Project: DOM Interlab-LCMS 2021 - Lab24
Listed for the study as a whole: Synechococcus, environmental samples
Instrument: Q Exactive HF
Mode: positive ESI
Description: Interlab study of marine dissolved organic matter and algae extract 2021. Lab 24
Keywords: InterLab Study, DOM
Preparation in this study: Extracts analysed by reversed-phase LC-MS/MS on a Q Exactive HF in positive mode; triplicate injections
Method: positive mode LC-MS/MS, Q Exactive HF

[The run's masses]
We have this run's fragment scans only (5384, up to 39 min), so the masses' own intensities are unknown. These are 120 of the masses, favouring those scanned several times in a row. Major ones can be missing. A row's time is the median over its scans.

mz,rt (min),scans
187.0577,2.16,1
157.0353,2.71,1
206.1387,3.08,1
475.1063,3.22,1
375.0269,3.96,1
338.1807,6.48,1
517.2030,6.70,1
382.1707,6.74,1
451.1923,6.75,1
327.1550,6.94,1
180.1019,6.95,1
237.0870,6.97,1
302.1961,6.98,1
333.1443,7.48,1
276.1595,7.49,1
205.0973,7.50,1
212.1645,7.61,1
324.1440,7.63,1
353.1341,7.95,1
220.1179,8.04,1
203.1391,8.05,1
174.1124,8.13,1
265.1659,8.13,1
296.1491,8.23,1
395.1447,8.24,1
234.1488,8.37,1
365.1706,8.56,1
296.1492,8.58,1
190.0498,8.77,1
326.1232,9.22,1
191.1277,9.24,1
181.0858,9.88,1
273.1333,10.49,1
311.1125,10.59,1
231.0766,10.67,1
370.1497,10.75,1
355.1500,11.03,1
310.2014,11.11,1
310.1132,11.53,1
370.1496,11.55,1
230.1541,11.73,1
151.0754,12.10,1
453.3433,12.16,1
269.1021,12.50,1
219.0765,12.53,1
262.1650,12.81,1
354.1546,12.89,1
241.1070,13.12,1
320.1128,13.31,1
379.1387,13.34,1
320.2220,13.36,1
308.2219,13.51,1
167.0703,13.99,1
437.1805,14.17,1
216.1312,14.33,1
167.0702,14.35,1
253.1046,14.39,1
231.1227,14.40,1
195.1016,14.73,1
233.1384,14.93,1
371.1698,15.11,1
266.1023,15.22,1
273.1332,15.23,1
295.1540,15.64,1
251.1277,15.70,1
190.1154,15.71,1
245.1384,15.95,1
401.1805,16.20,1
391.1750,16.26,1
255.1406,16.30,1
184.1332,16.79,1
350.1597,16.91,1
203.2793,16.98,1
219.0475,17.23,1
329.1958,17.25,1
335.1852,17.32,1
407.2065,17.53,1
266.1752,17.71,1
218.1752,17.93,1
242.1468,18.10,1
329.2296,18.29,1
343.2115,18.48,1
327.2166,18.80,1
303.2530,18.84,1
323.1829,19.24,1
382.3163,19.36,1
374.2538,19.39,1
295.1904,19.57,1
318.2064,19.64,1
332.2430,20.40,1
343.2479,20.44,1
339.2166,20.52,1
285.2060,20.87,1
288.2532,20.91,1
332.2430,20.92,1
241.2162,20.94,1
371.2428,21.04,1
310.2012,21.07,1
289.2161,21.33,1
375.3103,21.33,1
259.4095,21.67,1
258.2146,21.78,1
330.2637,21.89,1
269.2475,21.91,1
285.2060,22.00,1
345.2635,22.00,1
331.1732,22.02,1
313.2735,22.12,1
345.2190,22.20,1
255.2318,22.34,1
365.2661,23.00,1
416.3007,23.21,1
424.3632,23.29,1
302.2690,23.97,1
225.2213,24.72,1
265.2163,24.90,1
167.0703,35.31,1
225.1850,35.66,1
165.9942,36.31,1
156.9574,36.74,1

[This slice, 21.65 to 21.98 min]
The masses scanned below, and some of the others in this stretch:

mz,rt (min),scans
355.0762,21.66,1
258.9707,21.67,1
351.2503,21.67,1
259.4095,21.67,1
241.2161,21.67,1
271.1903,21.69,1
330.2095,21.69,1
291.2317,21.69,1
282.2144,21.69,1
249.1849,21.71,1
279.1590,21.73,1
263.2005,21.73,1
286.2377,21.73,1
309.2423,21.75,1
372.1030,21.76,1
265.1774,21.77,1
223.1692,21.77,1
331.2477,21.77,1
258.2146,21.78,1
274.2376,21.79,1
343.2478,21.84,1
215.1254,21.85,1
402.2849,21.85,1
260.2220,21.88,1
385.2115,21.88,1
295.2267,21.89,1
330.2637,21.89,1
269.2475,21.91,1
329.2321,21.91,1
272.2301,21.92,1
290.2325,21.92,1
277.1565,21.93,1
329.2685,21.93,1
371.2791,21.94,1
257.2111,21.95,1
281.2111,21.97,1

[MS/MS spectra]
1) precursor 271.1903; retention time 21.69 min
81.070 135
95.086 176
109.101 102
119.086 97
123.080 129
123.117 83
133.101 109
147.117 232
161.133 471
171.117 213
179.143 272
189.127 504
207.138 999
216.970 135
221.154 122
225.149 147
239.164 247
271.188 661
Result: Precursor loses CH4O to 239.164, C2H6O to 225.149. Candidate ion formulas, none certain: C15H27O4+ 0.86. If right, neutral C15H26O4, [M+H]+. Under C15H27O4+: assigned ions: 239.164 C14H23O3+, 225.149 C13H21O3+, 221.154 C14H21O2+, 207.138 C13H19O2+, 189.127 C13H17O+, 179.143 C12H19O+, 171.117 C13H15+, 161.133 C12H17+, 147.117 C11H15+, 133.101 C10H13+, 123.117 C9H15+, 123.080 C8H11O+, 119.086 C9H11+, 109.101 C8H13+, 95.086 C7H11+, 81.070 C6H9+.

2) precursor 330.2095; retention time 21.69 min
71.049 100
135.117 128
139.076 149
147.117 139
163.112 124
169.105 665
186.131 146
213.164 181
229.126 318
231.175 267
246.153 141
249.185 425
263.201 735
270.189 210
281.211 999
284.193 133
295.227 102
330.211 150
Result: Tentative composition C17H32NO3S+.
Peak assignments: 330.211 = C17H32NO3S+ precursor; 281.211 = C17H29O3+ (H3NS lost); 270.189 = C15H28NOS+ (C2H4O2 lost); 263.201 = C17H27O2+; 249.185 = C16H25O2+; 246.153 = C12H24NO2S+ (C5H8O lost); 231.175 = C16H23O+; 229.126 = C12H21O2S+ (C5H11NO lost); 213.164 = C16H21+; 186.131 = C10H20NS+ (C7H12O3 lost); 169.105 = C10H17S+ (C7H15NO3 lost); 163.112 = C11H15O+; 147.117 = C11H15+; 139.076 = C8H11O2+ (C9H21NOS lost); 135.117 = C10H15+ (C7H17NO3S lost); 71.049 = C4H7O+

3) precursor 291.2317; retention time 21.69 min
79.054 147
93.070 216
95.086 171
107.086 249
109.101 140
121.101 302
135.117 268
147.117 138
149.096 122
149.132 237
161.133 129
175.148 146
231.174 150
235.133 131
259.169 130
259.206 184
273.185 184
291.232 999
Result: Ion formula C19H31O2+; adduct and structure open. Class: Fatty Acyls.
Peak assignments: 291.232 = C19H31O2+ precursor; 259.206 = C18H27O+ (CH4O lost); 231.174 = C16H23O+ (C3H8O lost); 175.148 = C13H19+ (C6H12O2 lost); 161.133 = C12H17+ (C7H14O2 lost); 149.132 = C11H17+ (C8H14O2 lost); 149.096 = C10H13O+ (C9H18O lost); 147.117 = C11H15+ (C8H16O2 lost); 135.117 = C10H15+ (C9H16O2 lost); 121.101 = C9H13+ (C10H18O2 lost); 109.101 = C8H13+ (C11H18O2 lost); 107.086 = C8H11+ (C11H20O2 lost); 95.086 = C7H11+ (C12H20O2 lost); 93.070 = C7H9+ (C12H22O2 lost); 79.054 = C6H7+

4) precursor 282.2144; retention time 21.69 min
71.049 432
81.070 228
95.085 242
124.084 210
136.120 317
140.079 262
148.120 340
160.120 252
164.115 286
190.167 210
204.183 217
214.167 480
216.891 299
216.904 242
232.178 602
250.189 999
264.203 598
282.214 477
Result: Precursor loses H2O to 264.203, CH4O to 250.189. Low-mass fragments fit 81.070 C6H9+, 71.049 C4H7O+.

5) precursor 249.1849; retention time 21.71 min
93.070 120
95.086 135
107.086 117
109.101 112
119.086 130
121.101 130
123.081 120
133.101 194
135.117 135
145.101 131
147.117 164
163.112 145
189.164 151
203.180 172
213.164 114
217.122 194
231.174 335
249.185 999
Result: Ion formula C16H25O2+; adduct and structure open.
Peak assignments: 249.185 = C16H25O2+ precursor; 231.174 = C16H23O+ (H2O lost); 213.164 = C16H21+ (2 H2O lost); 203.180 = C15H23+ (CH2O2 lost); 189.164 = C14H21+ (C2H4O2 lost); 163.112 = C11H15O+ (C5H10O lost); 147.117 = C11H15+ (C5H10O2 lost); 145.101 = C11H13+ (C5H12O2 lost); 135.117 = C10H15+ (C6H10O2 lost); 133.101 = C10H13+ (C6H12O2 lost); 123.081 = C8H11O+ (C8H14O lost); 121.101 = C9H13+ (C7H12O2 lost); 119.086 = C9H11+ (C7H14O2 lost); 109.101 = C8H13+ (C8H12O2 lost); 107.086 = C8H11+ (C8H14O2 lost); 95.086 = C7H11+ (C9H14O2 lost); 93.070 = C7H9+ (C9H16O2 lost)

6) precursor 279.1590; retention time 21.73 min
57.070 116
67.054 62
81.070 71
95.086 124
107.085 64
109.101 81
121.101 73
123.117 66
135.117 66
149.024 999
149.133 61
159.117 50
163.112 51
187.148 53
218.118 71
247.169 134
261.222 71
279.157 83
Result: Likely Dibutyl phthalate, CCCCOC(=O)c1ccccc1C(=O)OCCCC or a close isomer (C16H22O4, [M+H]+). Class: Benzene and substituted derivatives.
Peak assignments: 279.157 = C16H23O4+ precursor; 187.148 = C14H19+ (C2H4O4 lost); 163.112 = C11H15O+ (C5H8O3 lost); 159.117 = C12H15+ (C4H8O4 lost); 149.133 = C11H17+ (C5H6O4 lost); 149.024 = C8H5O3+ (C8H18O lost); 135.117 = C10H15+ (C6H8O4 lost); 123.117 = C9H15+ (C7H8O4 lost); 121.101 = C9H13+ (C7H10O4 lost); 109.101 = C8H13+ (C8H10O4 lost); 107.085 = C8H11+ (C8H12O4 lost); 95.086 = C7H11+ (C9H12O4 lost); 81.070 = C6H9+ (C10H14O4 lost); 67.054 = C5H7+; 57.070 = C4H9+
Chance of each structure for C16H22O4 [M+H]+: Dibutyl phthalate, CCCCOC(=O)c1ccccc1C(=O)OCCCC 0.39; MEHP, CCCCC(CC)COC(=O)c1ccccc1C(=O)O 0.10; Octyl hydrogen phthalate, CCCCCCCCOC(=O)c1ccccc1C(=O)O 0.07; Diisobutyl phthalate, CC(C)COC(=O)c1ccccc1C(=O)OCC(C)C 0.06; not listed 0.38

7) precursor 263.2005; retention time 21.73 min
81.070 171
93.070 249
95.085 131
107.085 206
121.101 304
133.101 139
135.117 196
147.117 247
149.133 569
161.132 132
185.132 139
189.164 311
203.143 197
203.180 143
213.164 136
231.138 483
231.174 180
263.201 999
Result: Ion formula C17H27O2+; adduct and structure open.
Peak assignments: 263.201 = C17H27O2+ precursor; 231.174 = C16H23O+ (CH4O lost); 213.164 = C16H21+; 203.180 = C15H23+ (C2H4O2 lost); 203.143 = C14H19O+ (C3H8O lost); 189.164 = C14H21+ (C3H6O2 lost); 185.132 = C14H17+; 161.132 = C12H17+ (C5H10O2 lost); 149.133 = C11H17+ (C6H10O2 lost); 147.117 = C11H15+ (C6H12O2 lost); 135.117 = C10H15+ (C7H12O2 lost); 133.101 = C10H13+ (C7H14O2 lost); 121.101 = C9H13+ (C8H14O2 lost); 107.085 = C8H11+ (C9H16O2 lost); 95.085 = C7H11+ (C10H16O2 lost); 93.070 = C7H9+ (C10H18O2 lost); 81.070 = C6H9+ (C11H18O2 lost)

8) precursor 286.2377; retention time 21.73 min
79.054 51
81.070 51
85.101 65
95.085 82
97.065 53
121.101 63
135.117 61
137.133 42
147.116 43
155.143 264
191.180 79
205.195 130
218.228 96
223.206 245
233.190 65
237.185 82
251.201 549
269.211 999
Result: Ion formula C16H32NO3+; adduct and structure open.
Peak assignments: 269.211 = C16H29O3+ (NH3 lost); 251.201 = C16H27O2+ (H2O + NH3 lost); 237.185 = C15H25O2+; 233.190 = C16H25O+ (2 H2O + NH3 lost); 223.206 = C15H27O+ (CH5NO2 lost); 205.195 = C15H25+; 191.180 = C14H23+; 155.143 = C10H19O+ (C6H13NO2 lost); 147.116 = C11H15+; 137.133 = C10H17+ (C6H15NO3 lost); 135.117 = C10H15+; 121.101 = C9H13+; 97.065 = C6H9O+ (C10H23NO2 lost); 95.085 = C7H11+ (C9H21NO3 lost); 85.101 = C6H13+; 81.070 = C6H9+; 79.054 = C6H7+

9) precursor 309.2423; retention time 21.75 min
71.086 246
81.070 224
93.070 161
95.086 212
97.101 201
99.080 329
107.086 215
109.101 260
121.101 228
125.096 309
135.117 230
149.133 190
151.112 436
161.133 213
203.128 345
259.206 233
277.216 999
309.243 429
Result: Tentatively the lipid FA 18:3;O methyl ester (C19H32O3, [M+H]+).
Peak assignments: 309.243 = C19H33O3+ precursor; 277.216 = C18H29O2+ (CH4O lost); 259.206 = C18H27O+; 161.133 = C12H17+ (C7H16O3 lost); 151.112 = C10H15O+ (C9H18O2 lost); 149.133 = C11H17+ (C8H16O3 lost); 135.117 = C10H15+ (C9H18O3 lost); 125.096 = C8H13O+ (C11H20O2 lost); 121.101 = C9H13+ (C10H20O3 lost); 109.101 = C8H13+; 107.086 = C8H11+; 99.080 = C6H11O+; 97.101 = C7H13+; 95.086 = C7H11+; 93.070 = C7H9+; 81.070 = C6H9+; 71.086 = C5H11+

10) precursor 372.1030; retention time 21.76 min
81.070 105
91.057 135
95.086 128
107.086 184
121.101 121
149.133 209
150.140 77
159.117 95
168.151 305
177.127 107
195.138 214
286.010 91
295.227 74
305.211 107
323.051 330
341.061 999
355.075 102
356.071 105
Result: Precursor loses CH5N to 341.061. Low-mass fragments fit 159.117 C12H15+, 149.133 C11H17+, 121.101 C9H13+, 107.086 C8H11+, 95.086 C7H11+, 81.070 C6H9+. Candidate ion formulas, none certain: C13H23N3NaO4S2+ 0.15.

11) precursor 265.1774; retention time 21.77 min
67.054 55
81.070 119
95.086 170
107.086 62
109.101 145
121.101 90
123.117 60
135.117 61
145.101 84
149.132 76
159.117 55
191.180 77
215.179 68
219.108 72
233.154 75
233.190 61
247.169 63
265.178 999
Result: Tentative composition C14H26NaO3+.
Peak assignments: 265.178 = C14H26NaO3+ precursor; 191.180 = C14H23+; 159.117 = C12H15+; 149.132 = C11H17+; 145.101 = C11H13+; 135.117 = C10H15+; 123.117 = C9H15+ (C5H11NaO3 lost); 121.101 = C9H13+; 109.101 = C8H13+ (C6H13NaO3 lost); 107.086 = C8H11+; 95.086 = C7H11+ (C7H15NaO3 lost); 81.070 = C6H9+ (C8H17NaO3 lost); 67.054 = C5H7+ (C9H19NaO3 lost)

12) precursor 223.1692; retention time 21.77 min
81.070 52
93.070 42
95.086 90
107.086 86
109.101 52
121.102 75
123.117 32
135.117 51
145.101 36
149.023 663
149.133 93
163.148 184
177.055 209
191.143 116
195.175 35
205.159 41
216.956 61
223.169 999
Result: Ion formula C14H23O2+; adduct and structure open.

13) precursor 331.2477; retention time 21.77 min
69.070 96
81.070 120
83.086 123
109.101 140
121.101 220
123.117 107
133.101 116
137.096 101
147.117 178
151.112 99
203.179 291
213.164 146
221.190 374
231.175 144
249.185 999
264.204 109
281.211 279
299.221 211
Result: C18H35O5+; most likely C18H34O5 as [M+H]+. No structure assigned. Class: Fatty Acyls.
Peak assignments: 299.221 = C17H31O4+ (CH4O lost); 281.211 = C17H29O3+; 249.185 = C16H25O2+; 231.175 = C16H23O+; 221.190 = C15H25O+; 213.164 = C16H21+; 203.179 = C15H23+; 151.112 = C10H15O+; 147.117 = C11H15+; 137.096 = C9H13O+; 133.101 = C10H13+; 123.117 = C9H15+; 121.101 = C9H13+; 109.101 = C8H13+; 83.086 = C6H11+; 81.070 = C6H9+; 69.070 = C5H9+
Chance of each structure for C18H34O5 [M+H]+: COC(=O)CCCCCCCC(O)CCCCCCC(=O)OC (in silico) 0.12; not listed 0.88

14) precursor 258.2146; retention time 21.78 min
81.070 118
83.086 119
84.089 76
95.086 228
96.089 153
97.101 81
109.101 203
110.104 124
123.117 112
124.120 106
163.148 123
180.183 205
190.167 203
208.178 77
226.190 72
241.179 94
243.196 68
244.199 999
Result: Not annotated.

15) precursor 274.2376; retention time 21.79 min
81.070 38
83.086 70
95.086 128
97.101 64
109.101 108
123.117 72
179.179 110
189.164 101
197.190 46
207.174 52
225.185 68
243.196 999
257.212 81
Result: C15H32NO3+; most likely C15H28O3 as [M+NH4]+. No structure assigned. Class: Fatty Acyls.
Peak assignments: 257.212 = C15H29O3+ (NH3 lost); 243.196 = C14H27O3+ (CH5N lost); 225.185 = C14H25O2+; 207.174 = C14H23O+; 197.190 = C13H25O+ (C2H7NO2 lost); 189.164 = C14H21+; 179.179 = C13H23+; 123.117 = C9H15+; 109.101 = C8H13+; 97.101 = C7H13+ (C8H19NO3 lost); 95.086 = C7H11+; 83.086 = C6H11+ (C9H21NO3 lost)

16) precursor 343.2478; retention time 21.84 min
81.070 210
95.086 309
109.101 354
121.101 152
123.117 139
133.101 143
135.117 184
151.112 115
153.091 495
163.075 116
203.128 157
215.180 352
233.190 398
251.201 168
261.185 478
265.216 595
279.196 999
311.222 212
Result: C19H35O5+; most likely C19H34O5 as [M+H]+. No structure assigned. Class: Fatty Acyls.
Peak assignments: 311.222 = C18H31O4+ (CH4O lost); 279.196 = C17H27O3+; 265.216 = C17H29O2+ (C2H6O3 lost); 261.185 = C17H25O2+; 251.201 = C16H27O2+ (C3H8O3 lost); 233.190 = C16H25O+; 215.180 = C16H23+; 203.128 = C10H19O4+ (C9H16O lost); 163.075 = C10H11O2+; 153.091 = C9H13O2+ (C10H22O3 lost); 151.112 = C10H15O+ (C9H20O4 lost); 135.117 = C10H15+; 133.101 = C10H13+; 123.117 = C9H15+; 121.101 = C9H13+; 109.101 = C8H13+; 95.086 = C7H11+; 81.070 = C6H9+

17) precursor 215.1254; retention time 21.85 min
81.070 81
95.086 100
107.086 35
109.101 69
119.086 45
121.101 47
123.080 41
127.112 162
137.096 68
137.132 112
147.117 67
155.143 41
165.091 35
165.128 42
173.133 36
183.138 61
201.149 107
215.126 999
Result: Unassigned.

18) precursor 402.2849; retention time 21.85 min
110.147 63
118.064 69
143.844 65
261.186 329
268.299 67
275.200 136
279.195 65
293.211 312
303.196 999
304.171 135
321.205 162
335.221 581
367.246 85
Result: C21H40NO6+; most likely C21H36O6 as [M+NH4]+. No structure assigned.
Peak assignments: 335.221 = C20H31O4+; 303.196 = C19H27O3+; 293.211 = C18H29O3+; 275.200 = C18H27O2+

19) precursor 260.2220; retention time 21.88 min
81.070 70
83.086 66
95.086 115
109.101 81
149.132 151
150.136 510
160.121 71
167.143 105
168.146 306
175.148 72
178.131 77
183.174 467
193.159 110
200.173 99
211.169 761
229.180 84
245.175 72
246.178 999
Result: C14H30NO3+; most likely C14H26O3 as [M+NH4]+. No structure assigned. Much of the strong signal is not assigned to this ion.

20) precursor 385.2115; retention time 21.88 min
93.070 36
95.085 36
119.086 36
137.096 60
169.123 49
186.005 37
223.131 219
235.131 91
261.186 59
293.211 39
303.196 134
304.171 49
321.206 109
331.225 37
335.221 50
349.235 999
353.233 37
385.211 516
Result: C19H35ClNaO4+; most likely C19H35ClO4 as [M+Na]+. No structure assigned.
Peak assignments: 385.211 = C19H35ClNaO4+ precursor; 349.235 = C19H34NaO4+ (HCl lost); 235.131 = C12H20NaO3+ (C7H15ClO lost); 223.131 = C11H20NaO3+ (C8H15ClO lost); 169.123 = C10H17O2+; 137.096 = C9H13O+

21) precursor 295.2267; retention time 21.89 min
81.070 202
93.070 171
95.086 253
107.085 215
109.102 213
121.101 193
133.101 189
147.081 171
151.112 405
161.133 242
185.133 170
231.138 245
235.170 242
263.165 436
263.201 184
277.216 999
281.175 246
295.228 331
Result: Ion formula C18H31O3+; adduct and structure open.
Peak assignments: 295.228 = C18H31O3+ precursor; 277.216 = C18H29O2+ (H2O lost); 263.201 = C17H27O2+ (CH4O lost); 235.170 = C15H23O2+ (C3H8O lost); 161.133 = C12H17+ (C6H14O3 lost); 151.112 = C10H15O+ (C8H16O2 lost); 147.081 = C10H11O+; 133.101 = C10H13+ (C8H18O3 lost); 121.101 = C9H13+ (C9H18O3 lost); 109.102 = C8H13+ (C10H18O3 lost); 107.085 = C8H11+ (C10H20O3 lost); 95.086 = C7H11+; 93.070 = C7H9+; 81.070 = C6H9+

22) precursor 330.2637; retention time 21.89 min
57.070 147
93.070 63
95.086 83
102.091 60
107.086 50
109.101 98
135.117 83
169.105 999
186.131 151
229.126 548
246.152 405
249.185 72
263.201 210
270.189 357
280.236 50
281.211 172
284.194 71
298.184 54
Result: Tentative composition C18H36NO4+. Much of the strong signal is not assigned to this ion.

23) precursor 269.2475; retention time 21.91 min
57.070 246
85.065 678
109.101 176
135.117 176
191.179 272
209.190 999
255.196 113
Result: Ion formula C17H33O2+; adduct and structure open.
Peak assignments: 209.190 = C14H25O+ (C3H8O lost); 191.179 = C14H23+; 135.117 = C10H15+; 109.101 = C8H13+ (C9H20O2 lost); 85.065 = C5H9O+ (C12H24O lost); 57.070 = C4H9+

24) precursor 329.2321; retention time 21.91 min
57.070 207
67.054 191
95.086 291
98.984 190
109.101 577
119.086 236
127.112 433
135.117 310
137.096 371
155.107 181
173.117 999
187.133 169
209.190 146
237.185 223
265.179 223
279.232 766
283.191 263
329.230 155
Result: Tentative composition C18H33O5+.
Peak assignments: 329.230 = C18H33O5+ precursor; 283.191 = C16H27O4+ (C2H6O lost); 265.179 = C16H25O3+; 237.185 = C15H25O2+ (C3H8O3 lost); 209.190 = C14H25O+ (C4H8O4 lost); 187.133 = C10H19O3+ (C8H14O2 lost); 173.117 = C9H17O3+ (C9H16O2 lost); 155.107 = C9H15O2+ (C9H18O3 lost); 137.096 = C9H13O+ (C9H20O4 lost); 135.117 = C10H15+ (C8H18O5 lost); 127.112 = C8H15O+; 119.086 = C9H11+; 109.101 = C8H13+; 95.086 = C7H11+; 67.054 = C5H7+; 57.070 = C4H9+

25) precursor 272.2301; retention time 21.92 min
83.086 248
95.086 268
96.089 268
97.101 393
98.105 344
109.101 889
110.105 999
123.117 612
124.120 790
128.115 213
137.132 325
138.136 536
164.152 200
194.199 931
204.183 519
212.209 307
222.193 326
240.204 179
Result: Precursor loses CH4O to 240.204, C2H4O2 to 212.209.

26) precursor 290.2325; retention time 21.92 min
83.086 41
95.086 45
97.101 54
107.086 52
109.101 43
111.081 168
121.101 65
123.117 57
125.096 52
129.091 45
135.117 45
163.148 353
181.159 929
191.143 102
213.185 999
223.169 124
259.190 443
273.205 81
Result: C15H32NO4+; most likely C15H28O4 as [M+NH4]+. No structure assigned. Class: Fatty Acyls.
Peak assignments: 273.205 = C15H29O4+ (NH3 lost); 259.190 = C14H27O4+ (CH5N lost); 223.169 = C14H23O2+; 213.185 = C13H25O2+ (C2H7NO2 lost); 191.143 = C13H19O+; 181.159 = C12H21O+; 163.148 = C12H19+; 135.117 = C10H15+; 129.091 = C7H13O2+ (C8H19NO2 lost); 125.096 = C8H13O+; 123.117 = C9H15+; 121.101 = C9H13+; 111.081 = C7H11O+; 109.101 = C8H13+; 107.086 = C8H11+; 97.101 = C7H13+ (C8H19NO4 lost); 95.086 = C7H11+; 83.086 = C6H11+
Chance of each structure for C15H28O4 [M+NH4]+: dimethyl 2-methyldodecanedioate, COC(=O)CCCCCCCCCC(C)C(=O)OC 0.06; dimethyl 2,4,6,8-tetramethylnonanedioate, COC(=O)C(C)CC(C)CC(C)CC(C)C(=O)OC 0.05; not listed 0.89

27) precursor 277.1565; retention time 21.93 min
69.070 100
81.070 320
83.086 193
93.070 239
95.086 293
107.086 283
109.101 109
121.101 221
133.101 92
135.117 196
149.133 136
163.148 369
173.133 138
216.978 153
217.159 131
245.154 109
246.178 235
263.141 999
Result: Low-mass fragments fit 173.133 C13H17+, 163.148 C12H19+, 149.133 C11H17+, 135.117 C10H15+, 133.101 C10H13+, 121.101 C9H13+, 109.101 C8H13+, 107.086 C8H11+, 95.086 C7H11+, 93.070 C7H9+, 83.086 C6H11+, 81.070 C6H9+, 69.070 C5H9+. Candidate ion formulas, none certain: C13H26O4P+ 0.11.

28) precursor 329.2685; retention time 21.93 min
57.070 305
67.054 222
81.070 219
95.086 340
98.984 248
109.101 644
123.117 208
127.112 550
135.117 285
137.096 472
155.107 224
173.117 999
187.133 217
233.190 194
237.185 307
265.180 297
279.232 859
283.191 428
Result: C19H37O4+; most likely C19H36O4 as [M+H]+. No structure assigned.
Peak assignments: 279.232 = C18H31O2+; 233.190 = C16H25O+; 187.133 = C10H19O3+ (C9H18O lost); 173.117 = C9H17O3+ (C10H20O lost); 155.107 = C9H15O2+ (C10H22O2 lost); 137.096 = C9H13O+; 135.117 = C10H15+; 127.112 = C8H15O+; 123.117 = C9H15+; 109.101 = C8H13+; 95.086 = C7H11+; 81.070 = C6H9+; 67.054 = C5H7+; 57.070 = C4H9+

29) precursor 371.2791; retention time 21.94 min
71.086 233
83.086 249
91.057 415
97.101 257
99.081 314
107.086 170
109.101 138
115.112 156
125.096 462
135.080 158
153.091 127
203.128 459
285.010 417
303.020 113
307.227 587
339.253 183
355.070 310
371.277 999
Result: Precursor loses CH4O to 339.253. Low-mass fragments fit 153.091 C9H13O2+, 135.080 C9H11O+, 125.096 C8H13O+, 115.112 C7H15O+, 109.101 C8H13+, 107.086 C8H11+, 99.081 C6H11O+, 97.101 C7H13+, 83.086 C6H11+, 71.086 C5H11+.

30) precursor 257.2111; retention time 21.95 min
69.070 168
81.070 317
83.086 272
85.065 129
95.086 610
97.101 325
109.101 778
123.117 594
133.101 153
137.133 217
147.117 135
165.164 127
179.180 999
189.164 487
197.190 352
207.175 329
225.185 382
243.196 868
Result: C15H29O3+; most likely C15H28O3 as [M+H]+. No structure assigned.
Peak assignments: 243.196 = C14H27O3+ (CH2 lost); 225.185 = C14H25O2+ (CH4O lost); 207.175 = C14H23O+; 197.190 = C13H25O+ (C2H4O2 lost); 189.164 = C14H21+; 179.180 = C13H23+ (C2H6O3 lost); 165.164 = C12H21+ (C3H8O3 lost); 137.133 = C10H17+ (C5H12O3 lost); 133.101 = C10H13+; 123.117 = C9H15+ (C6H14O3 lost); 109.101 = C8H13+ (C7H16O3 lost); 97.101 = C7H13+ (C8H16O3 lost); 95.086 = C7H11+ (C8H18O3 lost); 85.065 = C5H9O+ (C10H20O2 lost); 83.086 = C6H11+ (C9H18O3 lost); 81.070 = C6H9+ (C9H20O3 lost); 69.070 = C5H9+ (C10H20O3 lost)

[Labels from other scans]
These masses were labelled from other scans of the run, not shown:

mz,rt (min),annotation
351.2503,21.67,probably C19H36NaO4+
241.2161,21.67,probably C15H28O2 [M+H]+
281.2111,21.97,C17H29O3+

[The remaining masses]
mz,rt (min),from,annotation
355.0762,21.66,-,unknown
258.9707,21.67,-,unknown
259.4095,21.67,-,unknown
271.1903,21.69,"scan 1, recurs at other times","unknown (perhaps background, or a peak's tail)"
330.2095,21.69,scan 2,tentatively C17H32NO3S+
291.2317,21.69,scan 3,C19H31O2+
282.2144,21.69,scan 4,unknown
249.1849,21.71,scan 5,C16H25O2+
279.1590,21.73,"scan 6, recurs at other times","likely Dibutyl phthalate or an isomer, C16H22O4 [M+H]+, usually a lab contaminant (perhaps background, or a peak's tail)"
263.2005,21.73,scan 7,C17H27O2+
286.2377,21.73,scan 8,C16H32NO3+
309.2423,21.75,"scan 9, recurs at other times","tentatively FA 18:3;O methyl ester, C19H32O3 [M+H]+ (perhaps background, or a peak's tail)"
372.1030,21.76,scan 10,unknown
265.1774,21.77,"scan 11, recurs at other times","tentatively C14H26NaO3+ (perhaps background, or a peak's tail)"
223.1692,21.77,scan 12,probably C14H23O2+
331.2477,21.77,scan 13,probably C18H34O5 [M+H]+
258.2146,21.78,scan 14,unknown
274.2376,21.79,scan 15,probably C15H28O3 [M+NH4]+
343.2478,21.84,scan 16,probably C19H34O5 [M+H]+
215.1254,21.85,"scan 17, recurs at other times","unknown (perhaps background, or a peak's tail)"
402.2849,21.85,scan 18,probably C21H36O6 [M+NH4]+
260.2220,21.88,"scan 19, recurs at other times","probably C14H26O3 [M+NH4]+ (the spectrum may be mixed) (perhaps background, or a peak's tail)"
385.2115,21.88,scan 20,probably C19H35ClO4 [M+Na]+
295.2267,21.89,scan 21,C18H31O3+
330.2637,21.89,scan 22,tentatively C18H36NO4+ (the spectrum may be mixed)
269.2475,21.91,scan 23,C17H33O2+
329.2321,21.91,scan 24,tentatively C18H33O5+
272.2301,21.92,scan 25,unknown
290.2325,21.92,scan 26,probably C15H28O4 [M+NH4]+
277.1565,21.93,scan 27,unknown
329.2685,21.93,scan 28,probably C19H36O4 [M+H]+
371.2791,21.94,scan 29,unknown
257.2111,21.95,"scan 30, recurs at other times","probably C15H28O3 [M+H]+ (perhaps background, or a peak's tail)"